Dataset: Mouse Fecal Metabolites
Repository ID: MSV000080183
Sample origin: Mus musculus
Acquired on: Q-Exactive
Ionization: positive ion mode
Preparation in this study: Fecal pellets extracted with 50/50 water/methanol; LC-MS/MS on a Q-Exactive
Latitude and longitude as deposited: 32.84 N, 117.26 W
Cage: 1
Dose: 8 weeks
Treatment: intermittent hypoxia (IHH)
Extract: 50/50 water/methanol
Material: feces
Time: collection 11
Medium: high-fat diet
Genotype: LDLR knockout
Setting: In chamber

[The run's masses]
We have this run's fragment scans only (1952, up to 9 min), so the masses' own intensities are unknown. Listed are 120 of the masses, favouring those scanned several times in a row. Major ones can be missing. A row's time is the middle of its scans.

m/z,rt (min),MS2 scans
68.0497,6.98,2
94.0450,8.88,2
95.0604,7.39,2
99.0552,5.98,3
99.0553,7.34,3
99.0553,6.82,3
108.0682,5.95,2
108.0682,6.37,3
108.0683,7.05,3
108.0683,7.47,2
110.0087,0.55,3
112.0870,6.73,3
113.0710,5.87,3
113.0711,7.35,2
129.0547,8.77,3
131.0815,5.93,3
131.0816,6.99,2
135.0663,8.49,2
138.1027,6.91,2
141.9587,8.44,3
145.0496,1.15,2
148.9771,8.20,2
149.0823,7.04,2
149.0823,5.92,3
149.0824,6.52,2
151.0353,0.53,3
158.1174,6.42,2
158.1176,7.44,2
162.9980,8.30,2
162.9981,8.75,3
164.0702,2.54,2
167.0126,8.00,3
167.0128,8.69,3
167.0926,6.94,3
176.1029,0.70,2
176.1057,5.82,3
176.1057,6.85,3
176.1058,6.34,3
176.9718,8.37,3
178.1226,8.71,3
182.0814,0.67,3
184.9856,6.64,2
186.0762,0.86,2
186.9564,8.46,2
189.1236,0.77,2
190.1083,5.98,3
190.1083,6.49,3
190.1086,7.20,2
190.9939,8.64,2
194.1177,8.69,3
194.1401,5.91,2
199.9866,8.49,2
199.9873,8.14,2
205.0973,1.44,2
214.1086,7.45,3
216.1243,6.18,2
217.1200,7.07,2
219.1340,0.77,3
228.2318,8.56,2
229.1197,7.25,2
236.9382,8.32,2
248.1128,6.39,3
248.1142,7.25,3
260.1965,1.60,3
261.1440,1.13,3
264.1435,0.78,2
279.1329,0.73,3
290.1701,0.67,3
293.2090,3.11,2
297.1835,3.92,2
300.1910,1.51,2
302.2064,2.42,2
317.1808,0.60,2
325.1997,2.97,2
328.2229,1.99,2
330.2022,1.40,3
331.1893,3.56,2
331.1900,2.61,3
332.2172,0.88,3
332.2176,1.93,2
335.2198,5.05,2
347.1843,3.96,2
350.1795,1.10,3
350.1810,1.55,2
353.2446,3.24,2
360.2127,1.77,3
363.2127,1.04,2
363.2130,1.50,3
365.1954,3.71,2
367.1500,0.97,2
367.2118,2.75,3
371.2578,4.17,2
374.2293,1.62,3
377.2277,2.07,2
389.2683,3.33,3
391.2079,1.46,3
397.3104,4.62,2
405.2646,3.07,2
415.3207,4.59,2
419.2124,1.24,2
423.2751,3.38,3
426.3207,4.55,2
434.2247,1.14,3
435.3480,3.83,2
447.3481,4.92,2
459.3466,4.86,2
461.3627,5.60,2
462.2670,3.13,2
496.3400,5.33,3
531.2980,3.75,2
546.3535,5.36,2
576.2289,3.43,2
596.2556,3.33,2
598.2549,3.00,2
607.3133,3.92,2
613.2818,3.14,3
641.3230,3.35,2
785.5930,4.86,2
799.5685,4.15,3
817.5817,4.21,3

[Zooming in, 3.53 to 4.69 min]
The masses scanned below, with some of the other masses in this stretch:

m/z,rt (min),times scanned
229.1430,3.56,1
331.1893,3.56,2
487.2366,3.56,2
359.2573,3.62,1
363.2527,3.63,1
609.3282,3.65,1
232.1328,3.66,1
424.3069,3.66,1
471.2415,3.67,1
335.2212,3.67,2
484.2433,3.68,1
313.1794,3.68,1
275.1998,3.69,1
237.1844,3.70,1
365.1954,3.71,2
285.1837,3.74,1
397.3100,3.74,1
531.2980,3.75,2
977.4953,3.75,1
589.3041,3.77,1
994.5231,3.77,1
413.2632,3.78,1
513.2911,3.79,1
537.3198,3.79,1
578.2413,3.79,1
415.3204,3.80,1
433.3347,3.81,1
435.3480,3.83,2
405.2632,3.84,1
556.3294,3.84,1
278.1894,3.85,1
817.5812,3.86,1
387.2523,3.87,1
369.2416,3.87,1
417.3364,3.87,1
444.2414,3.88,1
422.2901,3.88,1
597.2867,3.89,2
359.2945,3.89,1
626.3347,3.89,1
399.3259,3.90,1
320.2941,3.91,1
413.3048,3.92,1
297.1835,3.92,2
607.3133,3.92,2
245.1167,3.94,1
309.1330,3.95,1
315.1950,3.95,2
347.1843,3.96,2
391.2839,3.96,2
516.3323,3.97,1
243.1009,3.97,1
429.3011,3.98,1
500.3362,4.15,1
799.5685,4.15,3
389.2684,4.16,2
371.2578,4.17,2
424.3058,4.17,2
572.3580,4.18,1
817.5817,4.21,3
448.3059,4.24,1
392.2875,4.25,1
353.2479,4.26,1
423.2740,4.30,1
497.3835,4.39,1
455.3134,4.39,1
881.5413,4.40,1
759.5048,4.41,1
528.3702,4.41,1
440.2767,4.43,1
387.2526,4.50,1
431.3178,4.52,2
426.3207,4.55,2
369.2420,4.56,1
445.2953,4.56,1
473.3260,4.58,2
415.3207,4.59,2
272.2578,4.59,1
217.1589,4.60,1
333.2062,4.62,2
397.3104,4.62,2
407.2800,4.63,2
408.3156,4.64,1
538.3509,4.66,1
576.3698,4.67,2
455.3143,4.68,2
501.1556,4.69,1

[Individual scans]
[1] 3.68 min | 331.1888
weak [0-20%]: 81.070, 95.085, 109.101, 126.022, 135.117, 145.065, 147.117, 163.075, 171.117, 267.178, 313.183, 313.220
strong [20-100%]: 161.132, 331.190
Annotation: The ion is C20H27O4+.
Peak assignments: m/z 331.190 precursor; m/z 171.117 C13H15+; m/z 163.075 C10H11O2+; m/z 161.132 C12H17+; m/z 147.117 C11H15+; m/z 145.065 C10H9O+; m/z 135.117 C10H15+; m/z 109.101 C8H13+; m/z 95.085 C7H11+; m/z 81.070 C6H9+

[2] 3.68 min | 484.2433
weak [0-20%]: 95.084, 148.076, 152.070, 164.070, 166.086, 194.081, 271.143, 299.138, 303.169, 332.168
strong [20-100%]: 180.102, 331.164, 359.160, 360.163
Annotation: Ion C26H34N3O6+, likely [M+H]+ of C26H33N3O6; structure open. Likely class: Tetrapyrroles and derivatives.
Peak assignments: m/z 359.160 C19H23N2O5+; m/z 331.164 C18H23N2O4+; m/z 303.169 C17H23N2O3+; m/z 271.143 C16H19N2O2+; m/z 194.081 C10H12NO3+; m/z 180.102 C10H14NO2+; m/z 166.086 C9H12NO2+; m/z 164.070 C9H10NO2+; m/z 152.070 C8H10NO2+

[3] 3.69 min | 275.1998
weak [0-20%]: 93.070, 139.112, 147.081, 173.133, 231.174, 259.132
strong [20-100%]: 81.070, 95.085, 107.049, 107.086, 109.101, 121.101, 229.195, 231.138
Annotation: The ion is C18H27O2+.
Peak assignments: m/z 231.174 C16H23O+ (loss of C2H4O); m/z 231.138 C15H19O2+ (loss of C3H8); m/z 229.195 C17H25+ (loss of CH2O2); m/z 173.133 C13H17+; m/z 147.081 C10H11O+; m/z 139.112 C9H15O+; m/z 121.101 C9H13+; m/z 109.101 C8H13+; m/z 107.086 C8H11+; m/z 107.049 C7H7O+; m/z 95.085 C7H11+; m/z 93.070 C7H9+; m/z 81.070 C6H9+

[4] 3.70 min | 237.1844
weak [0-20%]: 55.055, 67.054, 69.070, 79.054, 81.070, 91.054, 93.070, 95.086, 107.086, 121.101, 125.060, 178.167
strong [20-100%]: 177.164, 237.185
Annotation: Ion C15H25O2+, likely [M+H]+ of C15H24O2; structure open.
Peak assignments: m/z 237.185 precursor; m/z 177.164 C13H21+ (loss of C2H4O2); m/z 125.060 C7H9O2+; m/z 121.101 C9H13+; m/z 107.086 C8H11+; m/z 95.086 C7H11+; m/z 93.070 C7H9+; m/z 91.054 C7H7+; m/z 81.070 C6H9+; m/z 79.054 C6H7+; m/z 69.070 C5H9+; m/z 67.054 C5H7+; m/z 55.055 C4H7+

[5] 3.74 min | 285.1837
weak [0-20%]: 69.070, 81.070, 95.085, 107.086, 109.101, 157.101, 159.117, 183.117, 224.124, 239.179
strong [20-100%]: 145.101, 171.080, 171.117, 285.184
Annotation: The ion is C19H25O2+.
Peak assignments: m/z 285.184 precursor; m/z 239.179 C18H23+ (loss of CH2O2); m/z 183.117 C14H15+; m/z 171.117 C13H15+; m/z 171.080 C12H11O+; m/z 159.117 C12H15+; m/z 157.101 C12H13+; m/z 145.101 C11H13+; m/z 109.101 C8H13+; m/z 107.086 C8H11+; m/z 95.085 C7H11+; m/z 81.070 C6H9+; m/z 69.070 C5H9+

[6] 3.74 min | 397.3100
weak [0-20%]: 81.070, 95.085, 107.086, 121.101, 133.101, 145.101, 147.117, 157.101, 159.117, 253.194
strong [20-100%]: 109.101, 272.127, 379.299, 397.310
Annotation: The ion is C27H41O2+. Likely class: Steroids and steroid derivatives.
Peak assignments: m/z 397.310 precursor; m/z 379.299 C27H39O+ (loss of H2O); m/z 253.194 C19H25+; m/z 159.117 C12H15+; m/z 157.101 C12H13+; m/z 147.117 C11H15+; m/z 145.101 C11H13+; m/z 133.101 C10H13+; m/z 121.101 C9H13+; m/z 109.101 C8H13+; m/z 107.086 C8H11+; m/z 95.085 C7H11+; m/z 81.070 C6H9+

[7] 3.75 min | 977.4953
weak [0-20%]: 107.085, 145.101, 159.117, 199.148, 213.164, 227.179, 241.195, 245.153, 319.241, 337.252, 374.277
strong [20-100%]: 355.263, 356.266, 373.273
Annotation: The ion is C48H81O16S2+.
Possible structures for C24H40O8S [2M+H]+ (probability): Cholic acid 3-sulfate, CC(CCC(=O)O)C1CCC2C3C(O)CC4CC(OS(=O)(=O)O)CCC4(C)C3CC(O)C12C: 13%; not listed: 87%
Peak assignments: m/z 373.273 C24H37O3+; m/z 355.263 C24H35O2+; m/z 337.252 C24H33O+; m/z 241.195 C18H25+; m/z 213.164 C16H21+

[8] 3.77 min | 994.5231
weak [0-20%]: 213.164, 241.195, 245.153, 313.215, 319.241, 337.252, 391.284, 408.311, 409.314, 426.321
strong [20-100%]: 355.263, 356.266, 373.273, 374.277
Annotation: The ion is C48H84NO16S2+. Another ion of the same compound would help confirm this.
Peak assignments: m/z 408.311 C24H42NO4+; m/z 391.284 C24H39O4+; m/z 373.273 C24H37O3+; m/z 355.263 C24H35O2+; m/z 337.252 C24H33O+

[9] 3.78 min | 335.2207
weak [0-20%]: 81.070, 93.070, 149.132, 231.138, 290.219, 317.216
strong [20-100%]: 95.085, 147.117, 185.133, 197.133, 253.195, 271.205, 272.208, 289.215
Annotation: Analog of 7beta,18-Dihydroxykaurenolide (C=C1CC23CC1CCC2C1(C)CCCC2(CO)C(=O)OC(C21)C3O); mass difference +2.0157, +H2. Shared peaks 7, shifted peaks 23. Ion C20H31O4+, neutral C20H30O4. The formula is firmer than the structure.
Peak assignments: m/z 289.215 C19H29O2+ (loss of CH2O2); m/z 271.205 C19H27O+ (loss of CH2O2 + H2O); m/z 253.195 C19H25+; m/z 185.133 C14H17+; m/z 149.132 C11H17+; m/z 147.117 C11H15+; m/z 95.085 C7H11+; m/z 93.070 C7H9+; m/z 81.070 C6H9+

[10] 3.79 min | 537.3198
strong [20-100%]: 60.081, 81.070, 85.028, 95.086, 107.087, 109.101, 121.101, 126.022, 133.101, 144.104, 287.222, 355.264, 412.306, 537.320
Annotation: Ion C25H49N2O8S+, likely [M+H]+ of C25H48N2O8S; structure open.
Possible structures for C25H48N2O8S [M+H]+ (probability): C[N+](C)(C)CC(CC(=O)[O-])OC(=O)CCCCCCCCCCCCCCC(=O)NCCS(=O)(=O)O (in silico): 21%; not listed: 79%
Peak assignments: m/z 537.320 precursor; m/z 412.306 C23H42NO5+; m/z 355.264 C24H35O2+; m/z 287.222 C16H31O4+; m/z 133.101 C10H13+; m/z 126.022 C2H8NO3S+; m/z 121.101 C9H13+; m/z 109.101 C8H13+; m/z 95.086 C7H11+; m/z 85.028 C4H5O2+; m/z 81.070 C6H9+; m/z 60.081 C3H10N+

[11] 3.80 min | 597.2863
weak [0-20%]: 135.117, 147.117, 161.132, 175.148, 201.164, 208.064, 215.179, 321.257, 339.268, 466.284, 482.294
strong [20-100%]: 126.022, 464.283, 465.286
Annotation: Taurochenodeoxycholic acid 3-sulfate, CC(CCC(=O)NCCS(=O)(=O)O)C1CCC2C3C(O)CC4CC(OS(=O)(=O)O)CCC4(C)C3CCC12C or a close isomer (C26H45NO9S2, [M+NH4]+). Likely class: Steroids and steroid derivatives.
Possible structures for C26H45NO9S2 [M+NH4]+ (probability): Taurochenodeoxycholic acid 3-sulfate, CC(CCC(=O)NCCS(=O)(=O)O)C1CCC2C3C(O)CC4CC(OS(=O)(=O)O)CCC4(C)C3CCC12C: 38%; Taurochenodeoxycholic acid 7-sulfate, CC(CCC(=O)NCCS(=O)(=O)O)C1CCC2C3C(OS(=O)(=O)O)CC4CC(O)CCC4(C)C3CCC12C: 12%; taurodeoxycholic acid 3-sulfate, CC(CCC(=O)NCCS(=O)(=O)O)C1CCC2C3CCC4CC(OS(=O)(=O)O)CCC4(C)C3CC(O)C12C: 9%; not listed: 41%
Peak assignments: m/z 466.284 C22H44NO7S+; m/z 339.268 C24H35O+; m/z 215.179 C16H23+; m/z 208.064 C7H14NO4S+; m/z 201.164 C15H21+; m/z 175.148 C13H19+; m/z 161.132 C12H17+; m/z 147.117 C11H15+; m/z 135.117 C10H15+; m/z 126.022 C2H8NO3S+

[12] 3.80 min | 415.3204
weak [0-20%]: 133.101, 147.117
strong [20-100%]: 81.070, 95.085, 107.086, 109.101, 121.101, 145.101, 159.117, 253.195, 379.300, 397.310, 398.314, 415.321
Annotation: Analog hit: cholestan-6-oxo-3,5-diol (LMST01010126) | CC(C)CCCC(C)C1CCC2C3CC(=O)C4(O)CC(O)CCC4(C)C3CCC12C | [M+H-H2O]+ | delta +13.9793 | +O -H2. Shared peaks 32, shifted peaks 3. Ion formula C27H43O3+. Suggests CH2 oxidized to a carbonyl. Treat the relationship as a lead only.
Peak assignments: m/z 415.321 precursor; m/z 397.310 C27H41O2+ (loss of H2O); m/z 379.300 C27H39O+ (loss of 2 H2O); m/z 253.195 C19H25+; m/z 159.117 C12H15+; m/z 147.117 C11H15+; m/z 145.101 C11H13+; m/z 133.101 C10H13+; m/z 121.101 C9H13+; m/z 109.101 C8H13+; m/z 107.086 C8H11+; m/z 95.085 C7H11+; m/z 81.070 C6H9+

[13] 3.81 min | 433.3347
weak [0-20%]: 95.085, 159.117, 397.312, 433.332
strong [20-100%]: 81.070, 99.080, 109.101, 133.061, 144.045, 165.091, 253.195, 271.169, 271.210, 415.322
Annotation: The ion is C27H45O4+.
Peak assignments: m/z 433.332 precursor; m/z 415.322 C27H43O3+ (loss of H2O); m/z 397.312 C27H41O2+ (loss of 2 H2O); m/z 165.091 C10H13O2+; m/z 159.117 C12H15+; m/z 109.101 C8H13+; m/z 99.080 C6H11O+; m/z 95.085 C7H11+; m/z 81.070 C6H9+

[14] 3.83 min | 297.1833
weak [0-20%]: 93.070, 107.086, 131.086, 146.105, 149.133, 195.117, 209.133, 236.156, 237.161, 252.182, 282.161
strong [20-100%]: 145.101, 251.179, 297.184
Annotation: The ion is C20H25O2+. Likely class: Prenol lipids.
Peak assignments: m/z 297.184 precursor; m/z 282.161 C19H22O2+•; m/z 251.179 C19H23+ (loss of CH2O2); m/z 236.156 C18H20+•; m/z 209.133 C16H17+ (loss of C4H8O2); m/z 195.117 C15H15+; m/z 149.133 C11H17+; m/z 145.101 C11H13+; m/z 131.086 C10H11+; m/z 107.086 C8H11+; m/z 93.070 C7H9+

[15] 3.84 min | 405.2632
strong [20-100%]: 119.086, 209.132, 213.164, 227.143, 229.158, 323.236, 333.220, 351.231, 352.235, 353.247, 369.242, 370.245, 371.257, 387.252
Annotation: C24H36O5, [M+H]+: 3a-7,12-diketo-cholanic-acid or an isomer (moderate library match). C1CC2C3C(=O)CC4CC(O)CCC4(C)C3CC(=O)C2(C)C1C(C)CCC(=O)O.
Peak assignments: m/z 387.252 C24H35O4+ (loss of H2O); m/z 369.242 C24H33O3+ (loss of 2 H2O); m/z 351.231 C24H31O2+ (loss of 3 H2O); m/z 323.236 C23H31O+; m/z 229.158 C16H21O+; m/z 227.143 C16H19O+; m/z 209.132 C16H17+; m/z 119.086 C9H11+

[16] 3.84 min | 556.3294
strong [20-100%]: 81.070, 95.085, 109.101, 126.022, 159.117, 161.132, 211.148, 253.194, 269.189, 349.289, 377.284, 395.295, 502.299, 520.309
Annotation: Ion C29H50NO7S+, likely [M+H]+ of C29H49NO7S; structure open. Likely class: Steroids and steroid derivatives.
Peak assignments: m/z 520.309 C29H46NO5S+ (loss of 2 H2O); m/z 502.299 C29H44NO4S+ (loss of 3 H2O); m/z 395.295 C27H39O2+; m/z 377.284 C27H37O+; m/z 349.289 C26H37+; m/z 269.189 C19H25O+; m/z 253.194 C19H25+; m/z 211.148 C16H19+; m/z 161.132 C12H17+; m/z 159.117 C12H15+; m/z 126.022 C2H8NO3S+; m/z 109.101 C8H13+; m/z 95.085 C7H11+; m/z 81.070 C6H9+

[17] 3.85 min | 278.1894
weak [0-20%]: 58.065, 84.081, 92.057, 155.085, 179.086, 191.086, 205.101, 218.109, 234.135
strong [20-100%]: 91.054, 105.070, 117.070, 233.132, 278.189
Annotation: [M+H]+ of Amitriptyline (C20H23N); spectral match. CN(C)CCC=C1c2ccccc2CCc2ccccc21. Class: Benzenoids > Dibenzocycloheptenes.
Peak assignments: m/z 278.189 precursor; m/z 233.132 C18H17+ (loss of C2H7N); m/z 218.109 C17H14+•; m/z 205.101 C16H13+ (loss of C4H11N); m/z 191.086 C15H11+ (loss of C5H13N); m/z 179.086 C14H11+ (loss of C6H13N); m/z 155.085 C12H11+; m/z 117.070 C9H9+; m/z 105.070 C8H9+; m/z 91.054 C7H7+ benzyl/tropylium; m/z 84.081 C5H10N+; m/z 58.065 C3H8N+ dimethyliminium

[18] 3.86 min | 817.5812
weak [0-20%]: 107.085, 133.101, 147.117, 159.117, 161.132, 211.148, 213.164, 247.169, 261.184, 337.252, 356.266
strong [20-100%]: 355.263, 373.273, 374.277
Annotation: The ion is C48H81O10+.
Peak assignments: m/z 373.273 C24H37O3+; m/z 355.263 C24H35O2+; m/z 337.252 C24H33O+; m/z 261.184 C17H25O2+; m/z 247.169 C16H23O2+; m/z 213.164 C16H21+; m/z 211.148 C16H19+; m/z 161.132 C12H17+; m/z 159.117 C12H15+; m/z 147.117 C11H15+; m/z 133.101 C10H13+; m/z 107.085 C8H11+

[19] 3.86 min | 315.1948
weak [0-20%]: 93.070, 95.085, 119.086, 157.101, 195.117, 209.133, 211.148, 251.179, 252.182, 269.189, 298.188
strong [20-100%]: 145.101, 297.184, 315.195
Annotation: The ion is C20H27O3+. Likely class: Prenol lipids.
Peak assignments: m/z 315.195 precursor; m/z 297.184 C20H25O2+ (loss of H2O); m/z 269.189 C19H25O+ (loss of CH2O2); m/z 251.179 C19H23+ (loss of CH2O2 + H2O); m/z 211.148 C16H19+; m/z 209.133 C16H17+; m/z 195.117 C15H15+; m/z 157.101 C12H13+; m/z 145.101 C11H13+; m/z 119.086 C9H11+; m/z 95.085 C7H11+; m/z 93.070 C7H9+

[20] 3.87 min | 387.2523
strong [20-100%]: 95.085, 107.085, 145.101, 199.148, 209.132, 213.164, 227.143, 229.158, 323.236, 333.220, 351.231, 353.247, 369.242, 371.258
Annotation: Appears at about the same time as scan 15, and the two masses fit one molecule, C24H36O5, as [M+H]+ there and [M+H-H2O]+ here. That would make the ion C24H35O4+.
Peak assignments: m/z 369.242 C24H33O3+ (loss of H2O); m/z 351.231 C24H31O2+ (loss of 2 H2O); m/z 333.220 C24H29O+ (loss of 3 H2O); m/z 323.236 C23H31O+ (loss of CH2O2 + H2O); m/z 229.158 C16H21O+; m/z 227.143 C16H19O+; m/z 213.164 C16H21+; m/z 209.132 C16H17+; m/z 199.148 C15H19+; m/z 145.101 C11H13+; m/z 107.085 C8H11+; m/z 95.085 C7H11+

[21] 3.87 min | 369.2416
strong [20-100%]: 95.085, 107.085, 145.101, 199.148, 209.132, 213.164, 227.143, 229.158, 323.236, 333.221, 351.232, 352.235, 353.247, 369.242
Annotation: Elutes with scan 15, and together they fit one molecule, C24H36O5, as [M+H]+ there and [M+H-2H2O]+ here. That would make the ion C24H33O3+.
Peak assignments: m/z 369.242 precursor; m/z 351.232 C24H31O2+ (loss of H2O); m/z 333.221 C24H29O+ (loss of 2 H2O); m/z 323.236 C23H31O+ (loss of CH2O2); m/z 229.158 C16H21O+; m/z 227.143 C16H19O+; m/z 213.164 C16H21+; m/z 209.132 C16H17+; m/z 199.148 C15H19+; m/z 145.101 C11H13+; m/z 107.085 C8H11+; m/z 95.085 C7H11+

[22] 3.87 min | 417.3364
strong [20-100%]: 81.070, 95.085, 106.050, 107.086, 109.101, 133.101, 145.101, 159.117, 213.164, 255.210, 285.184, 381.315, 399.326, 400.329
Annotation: The ion is C27H45O3+. Likely class: Steroids and steroid derivatives.
Peak assignments: m/z 399.326 C27H43O2+ (loss of H2O); m/z 381.315 C27H41O+ (loss of 2 H2O); m/z 255.210 C19H27+; m/z 213.164 C16H21+; m/z 159.117 C12H15+; m/z 145.101 C11H13+; m/z 133.101 C10H13+; m/z 109.101 C8H13+; m/z 107.086 C8H11+; m/z 95.085 C7H11+; m/z 81.070 C6H9+

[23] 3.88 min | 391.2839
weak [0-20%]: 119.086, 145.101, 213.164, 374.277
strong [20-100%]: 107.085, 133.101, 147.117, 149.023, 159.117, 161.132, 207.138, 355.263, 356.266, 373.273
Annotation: The ion is C24H39O4+. Likely class: Steroids and steroid derivatives.
Peak assignments: m/z 373.273 C24H37O3+ (loss of H2O); m/z 355.263 C24H35O2+ (loss of 2 H2O); m/z 213.164 C16H21+; m/z 207.138 C13H19O2+; m/z 161.132 C12H17+; m/z 159.117 C12H15+; m/z 149.023 C8H5O3+; m/z 147.117 C11H15+; m/z 145.101 C11H13+; m/z 133.101 C10H13+; m/z 119.086 C9H11+; m/z 107.085 C8H11+

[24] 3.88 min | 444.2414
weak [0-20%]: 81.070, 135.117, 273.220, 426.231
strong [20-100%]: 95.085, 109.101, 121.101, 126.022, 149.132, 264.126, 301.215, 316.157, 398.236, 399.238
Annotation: Ion C22H38NO6S+, likely [M+H]+ of C22H37NO6S; structure open.
Peak assignments: m/z 426.231 C22H36NO5S+ (loss of H2O); m/z 398.236 C21H36NO4S+ (loss of CH2O2); m/z 316.157 C15H26NO4S+; m/z 301.215 C20H29O2+; m/z 273.220 C19H29O+; m/z 264.126 C11H22NO4S+; m/z 149.132 C11H17+; m/z 135.117 C10H15+; m/z 126.022 C2H8NO3S+; m/z 121.101 C9H13+; m/z 109.101 C8H13+; m/z 95.085 C7H11+; m/z 81.070 C6H9+

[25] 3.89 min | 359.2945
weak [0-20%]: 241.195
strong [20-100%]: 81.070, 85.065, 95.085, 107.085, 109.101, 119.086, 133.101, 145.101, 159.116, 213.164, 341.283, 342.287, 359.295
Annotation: The ion is C24H39O2+. Likely class: Steroids and steroid derivatives.
Possible structures (probability): CC(CCCO)C1CCC2=C3CCC4CC(O)CCC4(C)C3CC(O)C21C as [M+H-H2O]+: 17%; 5beta-Cholane-3alpha,7alpha,12alpha,24-tetrol, CC(CCCO)C1CCC2C3C(O)CC4CC(O)CCC4(C)C3CC(O)C12C as [M+H-2H2O]+: 7%; not listed: 76%
Peak assignments: m/z 359.295 precursor; m/z 341.283 C24H37O+ (loss of H2O); m/z 241.195 C18H25+; m/z 213.164 C16H21+; m/z 159.116 C12H15+; m/z 145.101 C11H13+; m/z 133.101 C10H13+; m/z 119.086 C9H11+; m/z 109.101 C8H13+; m/z 107.085 C8H11+; m/z 95.085 C7H11+; m/z 85.065 C5H9O+; m/z 81.070 C6H9+

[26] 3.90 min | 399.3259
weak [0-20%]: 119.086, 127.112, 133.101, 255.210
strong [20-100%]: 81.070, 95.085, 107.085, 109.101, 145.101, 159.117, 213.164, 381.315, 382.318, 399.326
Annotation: The ion is C27H43O2+. Likely class: Steroids and steroid derivatives.
Peak assignments: m/z 399.326 precursor; m/z 381.315 C27H41O+ (loss of H2O); m/z 255.210 C19H27+; m/z 213.164 C16H21+; m/z 159.117 C12H15+; m/z 145.101 C11H13+; m/z 133.101 C10H13+; m/z 127.112 C8H15O+; m/z 119.086 C9H11+; m/z 109.101 C8H13+; m/z 107.085 C8H11+; m/z 95.085 C7H11+; m/z 81.070 C6H9+

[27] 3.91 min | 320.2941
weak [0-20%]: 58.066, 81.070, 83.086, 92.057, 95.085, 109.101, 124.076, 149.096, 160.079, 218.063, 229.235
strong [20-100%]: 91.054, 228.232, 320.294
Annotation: Ion C21H38NO+, likely [M]+ of C21H38NO; structure open. Likely class: Benzene and substituted derivatives.
Possible structures for C21H38NO [M]+ (probability): benzyl-(12-hydroxydodecyl)-dimethylazanium, C[N+](C)(CCCCCCCCCCCCO)Cc1ccccc1: 49%; benzyl-(11-hydroxydodecyl)-dimethylazanium, CC(O)CCCCCCCCCC[N+](C)(C)Cc1ccccc1: 8%; benzyl-(2-hydroxydodecyl)-dimethylazanium, CCCCCCCCCCC(O)C[N+](C)(C)Cc1ccccc1: 5%; not listed: 38%
Peak assignments: m/z 320.294 precursor; m/z 228.232 C14H30NO+ (loss of C7H8); m/z 124.076 C7H10NO+; m/z 95.085 C7H11+; m/z 91.054 C7H7+; m/z 58.066 C3H8N+

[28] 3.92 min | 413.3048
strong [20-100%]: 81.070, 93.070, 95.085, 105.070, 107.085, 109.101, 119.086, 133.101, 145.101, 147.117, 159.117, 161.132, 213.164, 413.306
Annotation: The ion is C27H41O3+.
Peak assignments: m/z 413.306 precursor; m/z 213.164 C16H21+; m/z 161.132 C12H17+; m/z 159.117 C12H15+; m/z 147.117 C11H15+; m/z 145.101 C11H13+; m/z 133.101 C10H13+; m/z 119.086 C9H11+; m/z 109.101 C8H13+; m/z 107.085 C8H11+; m/z 105.070 C8H9+; m/z 95.085 C7H11+; m/z 93.070 C7H9+; m/z 81.070 C6H9+

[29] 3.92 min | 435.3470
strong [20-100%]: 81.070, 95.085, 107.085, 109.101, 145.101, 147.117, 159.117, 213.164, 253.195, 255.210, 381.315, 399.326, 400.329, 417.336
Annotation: The ion is C27H47O4+. Likely class: Steroids and steroid derivatives.
Peak assignments: m/z 417.336 C27H45O3+ (loss of H2O); m/z 399.326 C27H43O2+ (loss of 2 H2O); m/z 381.315 C27H41O+ (loss of 3 H2O); m/z 213.164 C16H21+; m/z 159.117 C12H15+; m/z 147.117 C11H15+; m/z 145.101 C11H13+; m/z 109.101 C8H13+; m/z 107.085 C8H11+; m/z 95.085 C7H11+; m/z 81.070 C6H9+

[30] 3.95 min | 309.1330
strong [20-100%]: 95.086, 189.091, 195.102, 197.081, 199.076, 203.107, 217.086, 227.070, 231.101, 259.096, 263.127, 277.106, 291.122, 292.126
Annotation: Ion C16H21O6+, likely [M+H]+ of C16H20O6; structure open.
Peak assignments: m/z 291.122 C16H19O5+ (loss of H2O); m/z 277.106 C15H17O5+ (loss of CH4O); m/z 263.127 C15H19O4+ (loss of CH2O2); m/z 259.096 C15H15O4+; m/z 231.101 C14H15O3+ (loss of C2H6O3); m/z 227.070 C14H11O3+; m/z 217.086 C13H13O3+ (loss of C3H8O3); m/z 203.107 C13H15O2+; m/z 199.076 C13H11O2+; m/z 197.081 C10H13O4+; m/z 195.102 C11H15O3+; m/z 189.091 C12H13O2+; m/z 95.086 C7H11+

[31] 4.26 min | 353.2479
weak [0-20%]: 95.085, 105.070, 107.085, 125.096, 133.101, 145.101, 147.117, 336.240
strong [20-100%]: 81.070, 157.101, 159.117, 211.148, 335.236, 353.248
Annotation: The ion is C24H33O2+.
Peak assignments: m/z 353.248 precursor; m/z 335.236 C24H31O+ (loss of H2O); m/z 211.148 C16H19+; m/z 159.117 C12H15+; m/z 157.101 C12H13+; m/z 147.117 C11H15+; m/z 145.101 C11H13+; m/z 133.101 C10H13+; m/z 125.096 C8H13O+; m/z 107.085 C8H11+; m/z 105.070 C8H9+; m/z 95.085 C7H11+; m/z 81.070 C6H9+

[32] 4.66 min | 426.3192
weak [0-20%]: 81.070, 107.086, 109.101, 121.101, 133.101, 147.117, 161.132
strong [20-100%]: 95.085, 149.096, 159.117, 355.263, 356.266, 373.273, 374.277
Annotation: Level 3: C24H40O5 | [M+NH4]+ | cholic acid or isomer | CC(CCC(=O)O)C1CCC2C3C(O)CC4CC(O)CCC4(C)C3CC(O)C12C. Compound class: Lipids and lipid-like molecules / Steroids and steroid derivatives.
Peak assignments: m/z 373.273 C24H37O3+ (loss of 2 H2O + NH3); m/z 355.263 C24H35O2+; m/z 161.132 C12H17+; m/z 159.117 C12H15+; m/z 147.117 C11H15+; m/z 133.101 C10H13+; m/z 121.101 C9H13+; m/z 107.086 C8H11+; m/z 95.085 C7H11+; m/z 81.070 C6H9+

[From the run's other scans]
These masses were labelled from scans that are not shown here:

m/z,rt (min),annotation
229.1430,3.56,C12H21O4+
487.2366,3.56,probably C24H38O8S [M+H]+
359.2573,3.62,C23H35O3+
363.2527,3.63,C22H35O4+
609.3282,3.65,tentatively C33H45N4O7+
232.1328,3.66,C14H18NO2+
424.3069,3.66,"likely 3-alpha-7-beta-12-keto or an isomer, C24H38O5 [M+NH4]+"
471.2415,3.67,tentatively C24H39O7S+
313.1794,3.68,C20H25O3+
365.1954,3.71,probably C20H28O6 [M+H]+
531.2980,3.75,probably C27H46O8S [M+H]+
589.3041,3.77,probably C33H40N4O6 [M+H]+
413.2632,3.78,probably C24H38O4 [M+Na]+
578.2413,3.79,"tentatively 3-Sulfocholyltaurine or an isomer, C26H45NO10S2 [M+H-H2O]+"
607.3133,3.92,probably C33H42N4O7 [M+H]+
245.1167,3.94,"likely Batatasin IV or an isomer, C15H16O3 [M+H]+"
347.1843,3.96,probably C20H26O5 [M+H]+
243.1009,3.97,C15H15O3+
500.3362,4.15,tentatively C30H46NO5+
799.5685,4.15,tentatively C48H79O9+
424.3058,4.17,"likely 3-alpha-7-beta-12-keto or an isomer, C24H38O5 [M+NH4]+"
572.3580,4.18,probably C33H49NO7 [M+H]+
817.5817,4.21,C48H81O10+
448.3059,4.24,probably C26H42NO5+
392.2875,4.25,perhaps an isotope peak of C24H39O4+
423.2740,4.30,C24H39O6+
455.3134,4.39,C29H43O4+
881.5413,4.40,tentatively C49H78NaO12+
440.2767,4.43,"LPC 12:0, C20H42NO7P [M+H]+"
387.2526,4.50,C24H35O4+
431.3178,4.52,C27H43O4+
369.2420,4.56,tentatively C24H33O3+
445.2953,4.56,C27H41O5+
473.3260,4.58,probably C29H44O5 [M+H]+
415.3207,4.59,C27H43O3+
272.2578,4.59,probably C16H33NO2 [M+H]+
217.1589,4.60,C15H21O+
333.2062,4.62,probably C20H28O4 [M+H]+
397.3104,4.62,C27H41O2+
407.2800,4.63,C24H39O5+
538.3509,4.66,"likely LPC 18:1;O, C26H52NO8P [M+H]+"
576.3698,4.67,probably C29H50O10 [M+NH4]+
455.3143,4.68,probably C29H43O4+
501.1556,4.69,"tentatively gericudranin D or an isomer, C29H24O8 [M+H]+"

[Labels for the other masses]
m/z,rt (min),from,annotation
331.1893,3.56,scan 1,C20H27O4+
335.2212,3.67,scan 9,C20H31O4+
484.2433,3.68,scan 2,probably C26H33N3O6 [M+H]+
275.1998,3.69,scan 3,C18H27O2+
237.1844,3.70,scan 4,probably C15H24O2 [M+H]+
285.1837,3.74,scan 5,C19H25O2+
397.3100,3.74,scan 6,C27H41O2+
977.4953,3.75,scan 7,C48H81O16S2+
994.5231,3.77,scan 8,probably C48H84NO16S2+
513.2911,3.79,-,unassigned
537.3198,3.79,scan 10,probably C25H48N2O8S [M+H]+
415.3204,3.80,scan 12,C27H43O3+
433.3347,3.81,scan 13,C27H45O4+
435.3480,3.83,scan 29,C27H47O4+
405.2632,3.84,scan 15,"tentatively 3a-7,12-diketo-cholanic-acid or an isomer, C24H36O5 [M+H]+"
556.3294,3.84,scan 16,probably C29H49NO7S [M+H]+
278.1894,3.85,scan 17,"putatively Amitriptyline, C20H23N [M+H]+"
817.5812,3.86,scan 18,C48H81O10+
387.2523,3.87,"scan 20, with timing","probably [M+H-H2O]+ of the molecule that gives 405.2632 (tentatively 3a-7,12-diketo-cholanic-acid or an isomer)"
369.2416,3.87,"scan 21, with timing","probably [M+H-2H2O]+ of the molecule that gives 405.2632 (tentatively 3a-7,12-diketo-cholanic-acid or an isomer)"
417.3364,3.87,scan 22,C27H45O3+
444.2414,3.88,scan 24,probably C22H37NO6S [M+H]+
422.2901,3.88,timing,"probably [M+NH4]+ of the molecule that gives 405.2632 (tentatively 3a-7,12-diketo-cholanic-acid or an isomer)"
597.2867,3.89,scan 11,"Taurochenodeoxycholic acid 3-sulfate or an isomer, C26H45NO9S2 [M+NH4]+"
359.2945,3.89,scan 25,C24H39O2+
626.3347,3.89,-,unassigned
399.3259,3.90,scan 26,C27H43O2+
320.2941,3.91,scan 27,probably C21H38NO [M]+
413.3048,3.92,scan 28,C27H41O3+
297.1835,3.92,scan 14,C20H25O2+
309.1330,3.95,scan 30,probably C16H20O6 [M+H]+
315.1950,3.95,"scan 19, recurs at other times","C20H27O3+ (perhaps background, or a peak's tail)"
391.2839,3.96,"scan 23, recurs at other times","C24H39O4+ (perhaps background, or a peak's tail)"
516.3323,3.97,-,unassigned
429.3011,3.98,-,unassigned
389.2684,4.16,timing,probably [M+H-H2O]+ of the molecule that gives 424.3058 (likely 3-alpha-7-beta-12-keto or an isomer)
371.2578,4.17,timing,probably [M+H-2H2O]+ of the molecule that gives 424.3058 (likely 3-alpha-7-beta-12-keto or an isomer)
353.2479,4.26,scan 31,C24H33O2+
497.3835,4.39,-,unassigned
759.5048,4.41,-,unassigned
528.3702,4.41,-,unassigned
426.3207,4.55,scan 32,"tentatively cholic acid or an isomer, C24H40O5 [M+NH4]+"
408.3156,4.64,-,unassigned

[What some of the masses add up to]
- At 3.84 min, 4 masses probably come from one molecule, tentatively 3a-7,12-diketo-cholanic-acid or an isomer (C24H36O5): 405.2632 [M+H]+, 422.2901 [M+NH4]+, 387.2523 [M+H-H2O]+ and 369.2416 [M+H-2H2O]+.
- At 4.17 min, 3 masses probably come from one molecule, likely 3-alpha-7-beta-12-keto or an isomer (C24H38O5): 424.3058 [M+NH4]+, 389.2684 [M+H-H2O]+ and 371.2578 [M+H-2H2O]+.